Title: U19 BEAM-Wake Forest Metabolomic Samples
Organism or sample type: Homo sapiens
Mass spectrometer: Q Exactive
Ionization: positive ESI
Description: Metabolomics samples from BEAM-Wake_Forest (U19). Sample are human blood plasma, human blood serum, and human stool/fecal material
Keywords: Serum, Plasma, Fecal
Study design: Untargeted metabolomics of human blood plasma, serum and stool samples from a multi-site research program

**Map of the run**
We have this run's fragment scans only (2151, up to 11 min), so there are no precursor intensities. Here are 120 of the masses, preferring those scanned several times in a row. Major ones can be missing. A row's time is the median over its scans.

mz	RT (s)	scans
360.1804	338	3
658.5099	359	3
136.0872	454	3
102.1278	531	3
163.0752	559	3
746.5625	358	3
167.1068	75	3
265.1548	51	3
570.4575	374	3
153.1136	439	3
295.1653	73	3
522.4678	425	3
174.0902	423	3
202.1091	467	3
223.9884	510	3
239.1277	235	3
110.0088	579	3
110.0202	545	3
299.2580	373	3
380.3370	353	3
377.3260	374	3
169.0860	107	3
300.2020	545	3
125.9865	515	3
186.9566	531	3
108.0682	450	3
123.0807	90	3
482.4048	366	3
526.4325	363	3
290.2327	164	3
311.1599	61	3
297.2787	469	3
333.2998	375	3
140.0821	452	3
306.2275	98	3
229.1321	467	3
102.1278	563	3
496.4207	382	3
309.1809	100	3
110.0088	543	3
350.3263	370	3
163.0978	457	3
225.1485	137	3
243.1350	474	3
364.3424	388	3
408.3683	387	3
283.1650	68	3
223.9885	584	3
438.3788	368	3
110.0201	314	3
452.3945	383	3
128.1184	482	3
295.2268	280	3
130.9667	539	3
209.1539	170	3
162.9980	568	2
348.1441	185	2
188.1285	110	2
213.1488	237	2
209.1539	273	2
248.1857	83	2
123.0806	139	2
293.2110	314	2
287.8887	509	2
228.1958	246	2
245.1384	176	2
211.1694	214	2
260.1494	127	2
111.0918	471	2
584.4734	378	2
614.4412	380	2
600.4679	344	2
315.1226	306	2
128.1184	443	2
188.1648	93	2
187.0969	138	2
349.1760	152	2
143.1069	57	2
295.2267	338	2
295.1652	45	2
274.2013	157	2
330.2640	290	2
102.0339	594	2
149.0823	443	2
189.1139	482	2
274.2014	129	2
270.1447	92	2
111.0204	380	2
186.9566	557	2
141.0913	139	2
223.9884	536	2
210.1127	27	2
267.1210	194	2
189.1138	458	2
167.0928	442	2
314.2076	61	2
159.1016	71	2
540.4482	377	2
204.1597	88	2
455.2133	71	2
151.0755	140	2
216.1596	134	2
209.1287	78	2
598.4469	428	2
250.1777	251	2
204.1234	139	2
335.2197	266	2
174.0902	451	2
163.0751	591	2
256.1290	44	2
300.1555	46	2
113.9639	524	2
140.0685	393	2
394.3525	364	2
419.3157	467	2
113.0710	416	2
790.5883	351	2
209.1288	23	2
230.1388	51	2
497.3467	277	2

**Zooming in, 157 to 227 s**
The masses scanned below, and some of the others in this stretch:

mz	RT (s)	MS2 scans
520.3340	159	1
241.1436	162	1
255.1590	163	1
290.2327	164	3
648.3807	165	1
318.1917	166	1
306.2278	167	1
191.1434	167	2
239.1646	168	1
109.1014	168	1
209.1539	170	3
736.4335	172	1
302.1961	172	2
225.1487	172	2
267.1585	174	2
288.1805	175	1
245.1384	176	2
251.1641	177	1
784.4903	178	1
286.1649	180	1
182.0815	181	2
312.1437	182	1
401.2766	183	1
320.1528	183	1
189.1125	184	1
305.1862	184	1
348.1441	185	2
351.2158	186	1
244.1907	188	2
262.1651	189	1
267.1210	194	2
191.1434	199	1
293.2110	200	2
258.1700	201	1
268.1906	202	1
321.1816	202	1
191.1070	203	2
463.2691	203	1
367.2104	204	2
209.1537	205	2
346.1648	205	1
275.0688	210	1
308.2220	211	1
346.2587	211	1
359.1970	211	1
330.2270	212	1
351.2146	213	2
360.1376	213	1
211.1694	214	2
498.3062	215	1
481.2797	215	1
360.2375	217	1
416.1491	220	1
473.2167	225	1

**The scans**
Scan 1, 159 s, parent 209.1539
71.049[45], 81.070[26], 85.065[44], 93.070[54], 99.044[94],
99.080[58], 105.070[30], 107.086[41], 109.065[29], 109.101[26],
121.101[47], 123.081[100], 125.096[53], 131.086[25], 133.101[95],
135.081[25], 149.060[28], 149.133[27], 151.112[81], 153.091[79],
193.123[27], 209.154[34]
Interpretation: Precursor ion composition C13H21O2+; no structure assigned.
Fragment ions:
- m/z 71.049 C4H7O+
- m/z 81.070 C6H9+
- m/z 85.065 C5H9O+
- m/z 93.070 C7H9+
- m/z 99.044 C5H7O2+
- m/z 99.080 C6H11O+
- m/z 105.070 C8H9+
- m/z 107.086 C8H11+
- m/z 109.065 C7H9O+
- m/z 109.101 C8H13+
- m/z 121.101 C9H13+ (C4H8O2 lost)
- m/z 123.081 C8H11O+ (C5H10O lost)
- m/z 125.096 C8H13O+ (C5H8O lost)
- m/z 131.086 C10H11+
- m/z 133.101 C10H13+ (C3H8O2 lost)
- m/z 135.081 C9H11O+ (C4H10O lost)
- m/z 149.133 C11H17+ (C2H4O2 lost)
- m/z 151.112 C10H15O+ (C3H6O lost)
- m/z 153.091 C9H13O2+ (C4H8 lost)
- m/z 193.123 C12H17O2+ (CH4 lost)
- m/z 209.154 C13H21O2+ precursor

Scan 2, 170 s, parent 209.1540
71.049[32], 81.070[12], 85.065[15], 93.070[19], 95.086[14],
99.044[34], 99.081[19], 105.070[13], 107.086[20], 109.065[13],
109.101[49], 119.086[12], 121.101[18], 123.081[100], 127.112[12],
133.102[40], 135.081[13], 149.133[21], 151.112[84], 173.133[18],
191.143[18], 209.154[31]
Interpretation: Composition C13H21O2+; not identified further. Confidence 1.00.
Fragment ions:
- m/z 71.049 C4H7O+
- m/z 81.070 C6H9+
- m/z 85.065 C5H9O+
- m/z 93.070 C7H9+
- m/z 95.086 C7H11+
- m/z 99.044 C5H7O2+
- m/z 99.081 C6H11O+
- m/z 105.070 C8H9+
- m/z 107.086 C8H11+
- m/z 109.065 C7H9O+
- m/z 109.101 C8H13+
- m/z 119.086 C9H11+ (C4H10O2 lost)
- m/z 121.101 C9H13+ (C4H8O2 lost)
- m/z 123.081 C8H11O+ (C5H10O lost)
- m/z 127.112 C8H15O+ (C5H6O lost)
- m/z 133.102 C10H13+ (C3H8O2 lost)
- m/z 135.081 C9H11O+ (C4H10O lost)
- m/z 149.133 C11H17+ (C2H4O2 lost)
- m/z 151.112 C10H15O+ (C3H6O lost)
- m/z 173.133 C13H17+ (2 H2O lost)
- m/z 191.143 C13H19O+ (H2O lost)
- m/z 209.154 C13H21O2+ precursor

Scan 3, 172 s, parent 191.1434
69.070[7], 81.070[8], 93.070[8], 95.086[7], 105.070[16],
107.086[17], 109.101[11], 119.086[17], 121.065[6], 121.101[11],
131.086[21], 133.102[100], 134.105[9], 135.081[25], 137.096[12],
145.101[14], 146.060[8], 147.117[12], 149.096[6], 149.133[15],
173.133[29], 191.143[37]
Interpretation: Composition C13H19O+; not identified further. Confidence 1.00.
Fragment ions:
- m/z 69.070 C5H9+
- m/z 81.070 C6H9+
- m/z 93.070 C7H9+ (C6H10O lost)
- m/z 95.086 C7H11+ (C6H8O lost)
- m/z 105.070 C8H9+ (C5H10O lost)
- m/z 107.086 C8H11+ (C5H8O lost)
- m/z 109.101 C8H13+ (C5H6O lost)
- m/z 119.086 C9H11+ (C4H8O lost)
- m/z 121.065 C8H9O+ (C5H10 lost)
- m/z 121.101 C9H13+ (C4H6O lost)
- m/z 131.086 C10H11+ (C3H8O lost)
- m/z 133.102 C10H13+ (C3H6O lost)
- m/z 135.081 C9H11O+ (C4H8 lost)
- m/z 137.096 C9H13O+ (C4H6 lost)
- m/z 145.101 C11H13+ (C2H6O lost)
- m/z 147.117 C11H15+ (C2H4O lost)
- m/z 149.096 C10H13O+ (C3H6 lost)
- m/z 149.133 C11H17+ (C2H2O lost)
- m/z 173.133 C13H17+ (H2O lost)
- m/z 191.143 C13H19O+ precursor

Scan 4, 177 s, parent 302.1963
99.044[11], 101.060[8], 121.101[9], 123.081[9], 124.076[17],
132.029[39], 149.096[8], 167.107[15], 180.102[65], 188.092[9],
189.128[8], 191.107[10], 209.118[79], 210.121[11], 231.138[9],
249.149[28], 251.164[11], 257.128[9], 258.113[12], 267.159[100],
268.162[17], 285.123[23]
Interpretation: Composition C15H28NO5+; not identified further. Confidence 0.99.
Fragment ions:
- m/z 99.044 C5H7O2+
- m/z 101.060 C5H9O2+
- m/z 121.101 C9H13+
- m/z 123.081 C8H11O+
- m/z 149.096 C10H13O+
- m/z 167.107 C10H15O2+
- m/z 188.092 C8H14NO4+
- m/z 189.128 C13H17O+
- m/z 191.107 C12H15O2+
- m/z 209.118 C12H17O3+
- m/z 231.138 C15H19O2+
- m/z 249.149 C15H21O3+ (2 H2O + NH3 lost)
- m/z 267.159 C15H23O4+ (H2O + NH3 lost)

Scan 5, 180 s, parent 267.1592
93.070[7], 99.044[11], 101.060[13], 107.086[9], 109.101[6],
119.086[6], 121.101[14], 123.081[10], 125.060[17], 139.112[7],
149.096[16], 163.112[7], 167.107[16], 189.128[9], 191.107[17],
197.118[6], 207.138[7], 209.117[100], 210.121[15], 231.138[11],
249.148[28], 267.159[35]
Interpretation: Composition C15H23O4+; not identified further. Confidence 1.00.
Fragment ions:
- m/z 93.070 C7H9+
- m/z 99.044 C5H7O2+
- m/z 101.060 C5H9O2+
- m/z 107.086 C8H11+
- m/z 109.101 C8H13+
- m/z 119.086 C9H11+
- m/z 121.101 C9H13+
- m/z 123.081 C8H11O+
- m/z 125.060 C7H9O2+
- m/z 139.112 C9H15O+
- m/z 149.096 C10H13O+
- m/z 163.112 C11H15O+
- m/z 167.107 C10H15O2+
- m/z 189.128 C13H17O+ (C2H6O3 lost)
- m/z 191.107 C12H15O2+ (C3H8O2 lost)
- m/z 197.118 C11H17O3+ (C4H6O lost)
- m/z 207.138 C13H19O2+ (C2H4O2 lost)
- m/z 209.117 C12H17O3+ (C3H6O lost)
- m/z 231.138 C15H19O2+ (2 H2O lost)
- m/z 249.148 C15H21O3+ (H2O lost)
- m/z 267.159 C15H23O4+ precursor

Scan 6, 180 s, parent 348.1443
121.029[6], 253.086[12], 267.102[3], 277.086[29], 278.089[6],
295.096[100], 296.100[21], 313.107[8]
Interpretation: Composition C18H22NO6+; not identified further. Confidence 0.99.
Fragment ions:
- m/z 121.029 C7H5O2+
- m/z 253.086 C16H13O3+
- m/z 277.086 C18H13O3+
- m/z 295.096 C18H15O4+ (2 H2O + NH3 lost)
- m/z 313.107 C18H17O5+ (H2O + NH3 lost)

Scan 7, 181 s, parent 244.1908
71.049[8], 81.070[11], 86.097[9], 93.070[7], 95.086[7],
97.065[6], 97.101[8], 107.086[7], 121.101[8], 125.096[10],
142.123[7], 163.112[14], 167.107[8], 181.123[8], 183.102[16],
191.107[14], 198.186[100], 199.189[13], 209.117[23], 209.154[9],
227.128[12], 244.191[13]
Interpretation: C13H26NO3+; most likely C13H25NO3 as [M+H]+. No structure assigned. Confidence 0.91.
Fragment ions:
- m/z 71.049 C4H7O+
- m/z 81.070 C6H9+
- m/z 86.097 C5H12N+
- m/z 93.070 C7H9+
- m/z 95.086 C7H11+
- m/z 97.065 C6H9O+
- m/z 97.101 C7H13+
- m/z 107.086 C8H11+
- m/z 121.101 C9H13+
- m/z 125.096 C8H13O+
- m/z 142.123 C8H16NO+
- m/z 163.112 C11H15O+
- m/z 167.107 C10H15O2+
- m/z 181.123 C11H17O2+
- m/z 198.186 C12H24NO+ (CH2O2 lost)
- m/z 209.154 C13H21O2+ (H2O + NH3 lost)
- m/z 244.191 C13H26NO3+ precursor

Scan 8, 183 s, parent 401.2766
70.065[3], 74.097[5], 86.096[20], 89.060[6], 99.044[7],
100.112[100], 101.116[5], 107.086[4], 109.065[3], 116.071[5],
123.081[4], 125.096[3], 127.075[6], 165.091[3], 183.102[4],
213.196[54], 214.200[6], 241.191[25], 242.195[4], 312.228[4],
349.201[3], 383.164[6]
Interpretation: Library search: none. No formula scored well. Low-mass fragments fit 127.075 C7H11O2+, 100.112 C6H14N+, 99.044 C5H7O2+, 89.060 C4H9O2+, 86.096 C5H12N+, 74.097 C4H12N+.

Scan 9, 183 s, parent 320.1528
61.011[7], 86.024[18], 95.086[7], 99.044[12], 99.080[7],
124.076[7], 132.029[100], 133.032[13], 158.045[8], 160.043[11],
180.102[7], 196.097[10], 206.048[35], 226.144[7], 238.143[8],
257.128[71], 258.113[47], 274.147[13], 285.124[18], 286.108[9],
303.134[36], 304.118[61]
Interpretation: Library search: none. No formula scored well. Losses from the precursor: CH2O2 to 274.147. Low-mass fragments fit 124.076 C7H10NO+, 99.080 C6H11O+, 99.044 C5H7O2+, 95.086 C7H11+, 86.024 C3H4NO2+.

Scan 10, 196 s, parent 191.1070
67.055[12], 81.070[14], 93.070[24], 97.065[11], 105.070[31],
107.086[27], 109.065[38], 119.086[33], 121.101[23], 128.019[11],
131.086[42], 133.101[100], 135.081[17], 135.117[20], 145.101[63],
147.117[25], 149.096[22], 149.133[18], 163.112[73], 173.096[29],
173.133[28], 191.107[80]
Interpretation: Composition C12H15O2+; not identified further. Confidence 1.00.
Fragment ions:
- m/z 67.055 C5H7+
- m/z 81.070 C6H9+
- m/z 93.070 C7H9+ (C5H6O2 lost)
- m/z 97.065 C6H9O+ (C6H6O lost)
- m/z 105.070 C8H9+ (C4H6O2 lost)
- m/z 107.086 C8H11+ (C4H4O2 lost)
- m/z 109.065 C7H9O+ (C5H6O lost)
- m/z 119.086 C9H11+ (C3H4O2 lost)
- m/z 121.101 C9H13+ (C3H2O2 lost)
- m/z 131.086 C10H11+ (C2H4O2 lost)
- m/z 133.101 C10H13+ (C2H2O2 lost)
- m/z 135.081 C9H11O+ (C3H4O lost)
- m/z 135.117 C10H15+ (C2O2 lost)
- m/z 145.101 C11H13+ (CH2O2 lost)
- m/z 147.117 C11H15+ (CO2 lost)
- m/z 149.096 C10H13O+ (C2H2O lost)
- m/z 163.112 C11H15O+ (CO lost)
- m/z 173.096 C12H13O+ (H2O lost)
- m/z 191.107 C12H15O2+ precursor

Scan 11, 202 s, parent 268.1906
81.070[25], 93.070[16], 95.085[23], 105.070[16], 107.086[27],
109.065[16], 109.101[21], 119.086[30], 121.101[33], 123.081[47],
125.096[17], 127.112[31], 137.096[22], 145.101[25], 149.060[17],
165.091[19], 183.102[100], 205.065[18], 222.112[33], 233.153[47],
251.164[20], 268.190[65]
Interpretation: C15H26NO3+; most likely C15H22O3 as [M+NH4]+. No structure assigned. Confidence 0.98.
Fragment ions:
- m/z 81.070 C6H9+
- m/z 93.070 C7H9+
- m/z 95.085 C7H11+
- m/z 105.070 C8H9+
- m/z 107.086 C8H11+
- m/z 109.065 C7H9O+
- m/z 109.101 C8H13+
- m/z 119.086 C9H11+
- m/z 121.101 C9H13+
- m/z 123.081 C8H11O+
- m/z 125.096 C8H13O+
- m/z 127.112 C8H15O+
- m/z 137.096 C9H13O+
- m/z 145.101 C11H13+
- m/z 165.091 C10H13O2+
- m/z 183.102 C10H15O3+ (C5H11N lost)
- m/z 233.153 C15H21O2+ (H2O + NH3 lost)
- m/z 251.164 C15H23O3+ (NH3 lost)
- m/z 268.190 C15H26NO3+ precursor

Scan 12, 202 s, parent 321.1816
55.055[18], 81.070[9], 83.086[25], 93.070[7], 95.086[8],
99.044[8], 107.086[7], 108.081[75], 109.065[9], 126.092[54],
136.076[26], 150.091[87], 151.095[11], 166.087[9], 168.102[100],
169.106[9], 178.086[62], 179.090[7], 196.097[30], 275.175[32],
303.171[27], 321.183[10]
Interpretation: C17H25N2O4+; most likely C17H24N2O4 as [M+H]+. No structure assigned. Confidence 0.90.
Fragment ions:
- m/z 55.055 C4H7+
- m/z 81.070 C6H9+
- m/z 83.086 C6H11+
- m/z 93.070 C7H9+
- m/z 95.086 C7H11+
- m/z 99.044 C5H7O2+
- m/z 107.086 C8H11+
- m/z 108.081 C7H10N+
- m/z 109.065 C7H9O+
- m/z 126.092 C7H12NO+
- m/z 136.076 C8H10NO+
- m/z 150.091 C9H12NO+
- m/z 166.087 C9H12NO2+
- m/z 168.102 C9H14NO2+
- m/z 178.086 C10H12NO2+
- m/z 196.097 C10H14NO3+
- m/z 275.175 C16H23N2O2+ (CH2O2 lost)
- m/z 303.171 C17H23N2O3+ (H2O lost)
- m/z 321.183 C17H25N2O4+ precursor

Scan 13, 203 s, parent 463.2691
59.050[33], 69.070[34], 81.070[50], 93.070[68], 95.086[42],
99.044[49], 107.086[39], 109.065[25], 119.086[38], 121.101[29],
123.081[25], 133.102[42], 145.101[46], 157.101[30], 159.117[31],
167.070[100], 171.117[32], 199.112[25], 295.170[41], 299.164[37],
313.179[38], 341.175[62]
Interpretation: Composition C26H39O7+; not identified further. Confidence 0.91.
Fragment ions:
- m/z 59.050 C3H7O+
- m/z 69.070 C5H9+
- m/z 81.070 C6H9+
- m/z 93.070 C7H9+
- m/z 95.086 C7H11+
- m/z 99.044 C5H7O2+
- m/z 107.086 C8H11+
- m/z 109.065 C7H9O+
- m/z 119.086 C9H11+
- m/z 121.101 C9H13+
- m/z 123.081 C8H11O+
- m/z 133.102 C10H13+
- m/z 145.101 C11H13+
- m/z 157.101 C12H13+
- m/z 159.117 C12H15+
- m/z 167.070 C9H11O3+
- m/z 171.117 C13H15+
- m/z 199.112 C14H15O+
- m/z 299.164 C19H23O3+
- m/z 313.179 C20H25O3+

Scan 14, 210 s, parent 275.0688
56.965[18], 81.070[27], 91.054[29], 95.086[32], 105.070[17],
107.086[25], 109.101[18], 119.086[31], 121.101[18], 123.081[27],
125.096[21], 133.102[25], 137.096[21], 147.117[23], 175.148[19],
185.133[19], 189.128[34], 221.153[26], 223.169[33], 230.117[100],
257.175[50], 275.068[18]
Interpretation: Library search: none. No formula scored well. Low-mass fragments fit 137.096 C9H13O+, 133.102 C10H13+, 125.096 C8H13O+, 123.081 C8H11O+, 121.101 C9H13+, 119.086 C9H11+, 109.101 C8H13+, 107.086 C8H11+, 105.070 C8H9+, 95.086 C7H11+, 91.054 C7H7+, 81.070 C6H9+.

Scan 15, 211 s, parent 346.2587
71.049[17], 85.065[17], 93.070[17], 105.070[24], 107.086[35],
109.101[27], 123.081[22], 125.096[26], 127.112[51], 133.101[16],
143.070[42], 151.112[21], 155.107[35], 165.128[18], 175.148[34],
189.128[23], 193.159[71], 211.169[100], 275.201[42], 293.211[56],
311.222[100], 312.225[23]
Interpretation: C18H36NO5+; most likely C18H32O5 as [M+NH4]+. No structure assigned. Confidence 0.92.
Fragment ions:
- m/z 71.049 C4H7O+
- m/z 85.065 C5H9O+
- m/z 93.070 C7H9+
- m/z 105.070 C8H9+
- m/z 107.086 C8H11+
- m/z 109.101 C8H13+
- m/z 123.081 C8H11O+
- m/z 125.096 C8H13O+
- m/z 127.112 C8H15O+
- m/z 133.101 C10H13+
- m/z 143.070 C7H11O3+
- m/z 151.112 C10H15O+
- m/z 155.107 C9H15O2+
- m/z 165.128 C11H17O+
- m/z 175.148 C13H19+
- m/z 189.128 C13H17O+
- m/z 211.169 C13H23O2+
- m/z 275.201 C18H27O2+
- m/z 293.211 C18H29O3+ (2 H2O + NH3 lost)
- m/z 311.222 C18H31O4+ (H2O + NH3 lost)

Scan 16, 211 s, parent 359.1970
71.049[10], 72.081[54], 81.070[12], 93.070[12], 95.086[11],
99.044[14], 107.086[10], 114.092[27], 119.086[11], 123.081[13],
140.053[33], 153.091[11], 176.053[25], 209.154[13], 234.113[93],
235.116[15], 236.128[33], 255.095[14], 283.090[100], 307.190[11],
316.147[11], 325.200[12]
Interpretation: Tentative composition C20H27N2O4+. This ion alone may not settle the call. Confidence 0.58.
Fragment ions:
- m/z 71.049 C4H7O+
- m/z 72.081 C4H10N+
- m/z 81.070 C6H9+
- m/z 93.070 C7H9+
- m/z 95.086 C7H11+
- m/z 99.044 C5H7O2+
- m/z 107.086 C8H11+
- m/z 114.092 C6H12NO+
- m/z 119.086 C9H11+
- m/z 123.081 C8H11O+
- m/z 153.091 C9H13O2+
- m/z 209.154 C13H21O2+
- m/z 234.113 C13H16NO3+
- m/z 236.128 C13H18NO3+

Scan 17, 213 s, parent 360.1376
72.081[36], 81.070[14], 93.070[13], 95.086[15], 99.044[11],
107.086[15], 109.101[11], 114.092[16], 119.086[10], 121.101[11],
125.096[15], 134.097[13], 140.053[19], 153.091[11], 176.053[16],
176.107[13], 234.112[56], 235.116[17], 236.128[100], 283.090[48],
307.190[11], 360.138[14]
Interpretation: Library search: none. Candidate ion formulas, none certain: C18H22N3O3S+, score 0.86. Top candidate: [M+H]+ of C18H21N3O3S. If C18H22N3O3S+: assigned product ions: 283.090 C16H15N2OS+, 236.128 C13H18NO3+, 234.112 C13H16NO3+, 176.107 C11H14NO+, 176.053 C10H10NS+, 153.091 C9H13O2+, 140.053 C7H10NS+, 134.097 C9H12N+, 125.096 C8H13O+, 121.101 C9H13+, 119.086 C9H11+, 114.092 C6H12NO+, 109.101 C8H13+, 107.086 C8H11+, 99.044 C5H7O2+, 95.086 C7H11+, 93.070 C7H9+, 81.070 C6H9+, 72.081 C4H10N+.

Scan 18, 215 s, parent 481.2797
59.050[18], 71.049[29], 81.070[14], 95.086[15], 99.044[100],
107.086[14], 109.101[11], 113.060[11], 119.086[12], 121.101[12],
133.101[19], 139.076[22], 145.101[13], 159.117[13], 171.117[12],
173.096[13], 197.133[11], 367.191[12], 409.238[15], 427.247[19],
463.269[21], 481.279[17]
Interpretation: Tentative composition C26H41O8+. Confidence 0.84.
Fragment ions:
- m/z 59.050 C3H7O+
- m/z 71.049 C4H7O+
- m/z 81.070 C6H9+
- m/z 95.086 C7H11+
- m/z 99.044 C5H7O2+
- m/z 107.086 C8H11+
- m/z 109.101 C8H13+
- m/z 113.060 C6H9O2+
- m/z 119.086 C9H11+
- m/z 121.101 C9H13+
- m/z 133.101 C10H13+
- m/z 139.076 C8H11O2+
- m/z 145.101 C11H13+
- m/z 159.117 C12H15+
- m/z 171.117 C13H15+
- m/z 173.096 C12H13O+
- m/z 197.133 C15H17+
- m/z 367.191 C23H27O4+
- m/z 409.238 C26H33O4+
- m/z 427.247 C26H35O5+ (3 H2O lost)
- m/z 463.269 C26H39O7+ (H2O lost)
- m/z 481.279 C26H41O8+ precursor

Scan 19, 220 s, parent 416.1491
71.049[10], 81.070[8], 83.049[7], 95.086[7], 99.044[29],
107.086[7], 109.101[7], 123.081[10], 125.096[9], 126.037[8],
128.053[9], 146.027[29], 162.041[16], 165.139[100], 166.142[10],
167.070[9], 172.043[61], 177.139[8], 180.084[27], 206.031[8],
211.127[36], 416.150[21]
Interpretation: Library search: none. Candidate ion formulas, none certain: C17H26N3O7S+, score 0.19. Low-mass fragments fit 165.139 C10H17N2+, 125.096 C8H13O+, 123.081 C8H11O+, 109.101 C8H13+, 107.086 C8H11+, 99.044 C5H7O2+, 95.086 C7H11+, 83.049 C5H7O+, 81.070 C6H9+, 71.049 C4H7O+.

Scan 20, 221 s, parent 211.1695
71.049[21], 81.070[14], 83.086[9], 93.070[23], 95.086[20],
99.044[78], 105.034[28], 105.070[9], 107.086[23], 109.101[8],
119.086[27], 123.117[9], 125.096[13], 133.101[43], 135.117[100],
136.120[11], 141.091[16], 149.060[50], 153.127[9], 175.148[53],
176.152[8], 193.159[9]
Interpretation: C13H23O2+; most likely C13H22O2 as [M+H]+. No structure assigned. Confidence 0.99.
Fragment ions:
- m/z 71.049 C4H7O+
- m/z 81.070 C6H9+
- m/z 83.086 C6H11+
- m/z 93.070 C7H9+
- m/z 95.086 C7H11+
- m/z 99.044 C5H7O2+
- m/z 105.070 C8H9+
- m/z 107.086 C8H11+
- m/z 109.101 C8H13+
- m/z 123.117 C9H15+ (C4H8O2 lost)
- m/z 125.096 C8H13O+ (C5H10O lost)
- m/z 133.101 C10H13+
- m/z 135.117 C10H15+ (C3H8O2 lost)
- m/z 141.091 C8H13O2+ (C5H10 lost)
- m/z 153.127 C10H17O+ (C3H6O lost)
- m/z 175.148 C13H19+ (2 H2O lost)
- m/z 193.159 C13H21O+ (H2O lost)

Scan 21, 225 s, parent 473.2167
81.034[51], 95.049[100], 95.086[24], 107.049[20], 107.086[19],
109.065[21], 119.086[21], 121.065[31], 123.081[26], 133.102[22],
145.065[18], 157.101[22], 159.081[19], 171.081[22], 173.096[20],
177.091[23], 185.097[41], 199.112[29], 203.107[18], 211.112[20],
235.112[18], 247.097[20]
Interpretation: C26H33O8+; most likely C26H32O8 as [M+H]+. No structure assigned. Confidence 0.88.
Fragment ions:
- m/z 81.034 C5H5O+
- m/z 95.049 C6H7O+
- m/z 95.086 C7H11+
- m/z 107.049 C7H7O+
- m/z 107.086 C8H11+
- m/z 109.065 C7H9O+
- m/z 119.086 C9H11+
- m/z 121.065 C8H9O+
- m/z 123.081 C8H11O+
- m/z 133.102 C10H13+
- m/z 145.065 C10H9O+
- m/z 157.101 C12H13+
- m/z 159.081 C11H11O+
- m/z 171.081 C12H11O+
- m/z 173.096 C12H13O+
- m/z 177.091 C11H13O2+
- m/z 185.097 C13H13O+
- m/z 199.112 C14H15O+
- m/z 203.107 C13H15O2+
- m/z 211.112 C15H15O+
- m/z 235.112 C17H15O+
- m/z 247.097 C14H15O4+
Ranked candidates for C26H32O8 [M+H]+:
- 26% deoxylimonoic acid, CC1=C2CC(=O)OC(c3ccoc3)C2(C)CCC1C12COC(=O)CC1OC(C)(C)C2CC(=O)O
- 6% C=C1C2CCC3(C)C(c4ccoc4)OC(=O)CC13OC1CC(=O)OC(C)(C)C(C(=O)OC)C12C
- 4% CC1(C)OC2CC(=O)OCC23C1CC(=O)C1(C)C3CCC2(C)C(c3ccoc3)OC(=O)CC21O
- 4% C=C1C2CCC3(C)C(c4ccoc4)OC(=O)CC13OC1CC(=O)C(C)(C)C(C(O)C(=O)O)C12C
- 60% none of these

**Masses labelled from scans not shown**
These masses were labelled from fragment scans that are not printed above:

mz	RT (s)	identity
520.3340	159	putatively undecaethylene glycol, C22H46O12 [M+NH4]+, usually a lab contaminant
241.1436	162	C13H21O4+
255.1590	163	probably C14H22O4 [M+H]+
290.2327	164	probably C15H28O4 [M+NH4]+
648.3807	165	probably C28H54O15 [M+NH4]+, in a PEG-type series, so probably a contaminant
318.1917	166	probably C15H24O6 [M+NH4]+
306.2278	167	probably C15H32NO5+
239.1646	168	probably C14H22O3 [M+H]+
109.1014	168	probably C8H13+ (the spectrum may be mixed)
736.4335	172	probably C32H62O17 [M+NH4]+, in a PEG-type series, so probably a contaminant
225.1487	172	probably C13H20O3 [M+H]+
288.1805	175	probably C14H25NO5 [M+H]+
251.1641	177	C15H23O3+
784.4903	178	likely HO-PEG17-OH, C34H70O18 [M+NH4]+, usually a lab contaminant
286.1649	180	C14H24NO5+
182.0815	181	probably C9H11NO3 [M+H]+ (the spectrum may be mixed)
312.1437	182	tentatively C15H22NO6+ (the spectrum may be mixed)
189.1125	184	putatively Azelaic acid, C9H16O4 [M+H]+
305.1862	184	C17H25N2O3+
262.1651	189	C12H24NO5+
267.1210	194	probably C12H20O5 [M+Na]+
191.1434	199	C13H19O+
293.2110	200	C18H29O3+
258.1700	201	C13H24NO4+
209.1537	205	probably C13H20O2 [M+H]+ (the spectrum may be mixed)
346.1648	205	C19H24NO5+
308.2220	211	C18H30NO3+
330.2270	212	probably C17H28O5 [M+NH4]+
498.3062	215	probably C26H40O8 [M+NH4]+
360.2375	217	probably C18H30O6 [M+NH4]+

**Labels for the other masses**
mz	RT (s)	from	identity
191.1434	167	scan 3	C13H19O+
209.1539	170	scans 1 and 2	C13H21O2+
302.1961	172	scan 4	C15H28NO5+
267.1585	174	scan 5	C15H23O4+
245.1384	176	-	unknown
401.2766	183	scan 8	unknown
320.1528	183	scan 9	unknown
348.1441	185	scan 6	C18H22NO6+
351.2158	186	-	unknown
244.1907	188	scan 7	probably C13H25NO3 [M+H]+
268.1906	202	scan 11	probably C15H22O3 [M+NH4]+
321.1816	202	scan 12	probably C17H24N2O4 [M+H]+
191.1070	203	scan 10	C12H15O2+
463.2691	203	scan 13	C26H39O7+
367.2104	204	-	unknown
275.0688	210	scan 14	unknown
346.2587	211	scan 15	probably C18H32O5 [M+NH4]+
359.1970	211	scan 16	tentatively C20H27N2O4+
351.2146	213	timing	probably [M+Na]+ of the molecule that gives 346.2587 (C18H32O5)
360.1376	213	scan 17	unknown
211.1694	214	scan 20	probably C13H22O2 [M+H]+
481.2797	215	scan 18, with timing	probably [M+H]+ of the molecule that gives 498.3062 (C26H40O8)
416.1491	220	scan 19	unknown
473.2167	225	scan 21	probably C26H32O8 [M+H]+

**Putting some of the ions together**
- At 211 s, 2 masses probably come from one molecule, C18H32O5: 346.2587 [M+NH4]+ and 351.2146 [M+Na]+.
- At 215 s, 2 masses probably come from one molecule, C26H40O8: 498.3062 [M+NH4]+ and 481.2797 [M+H]+.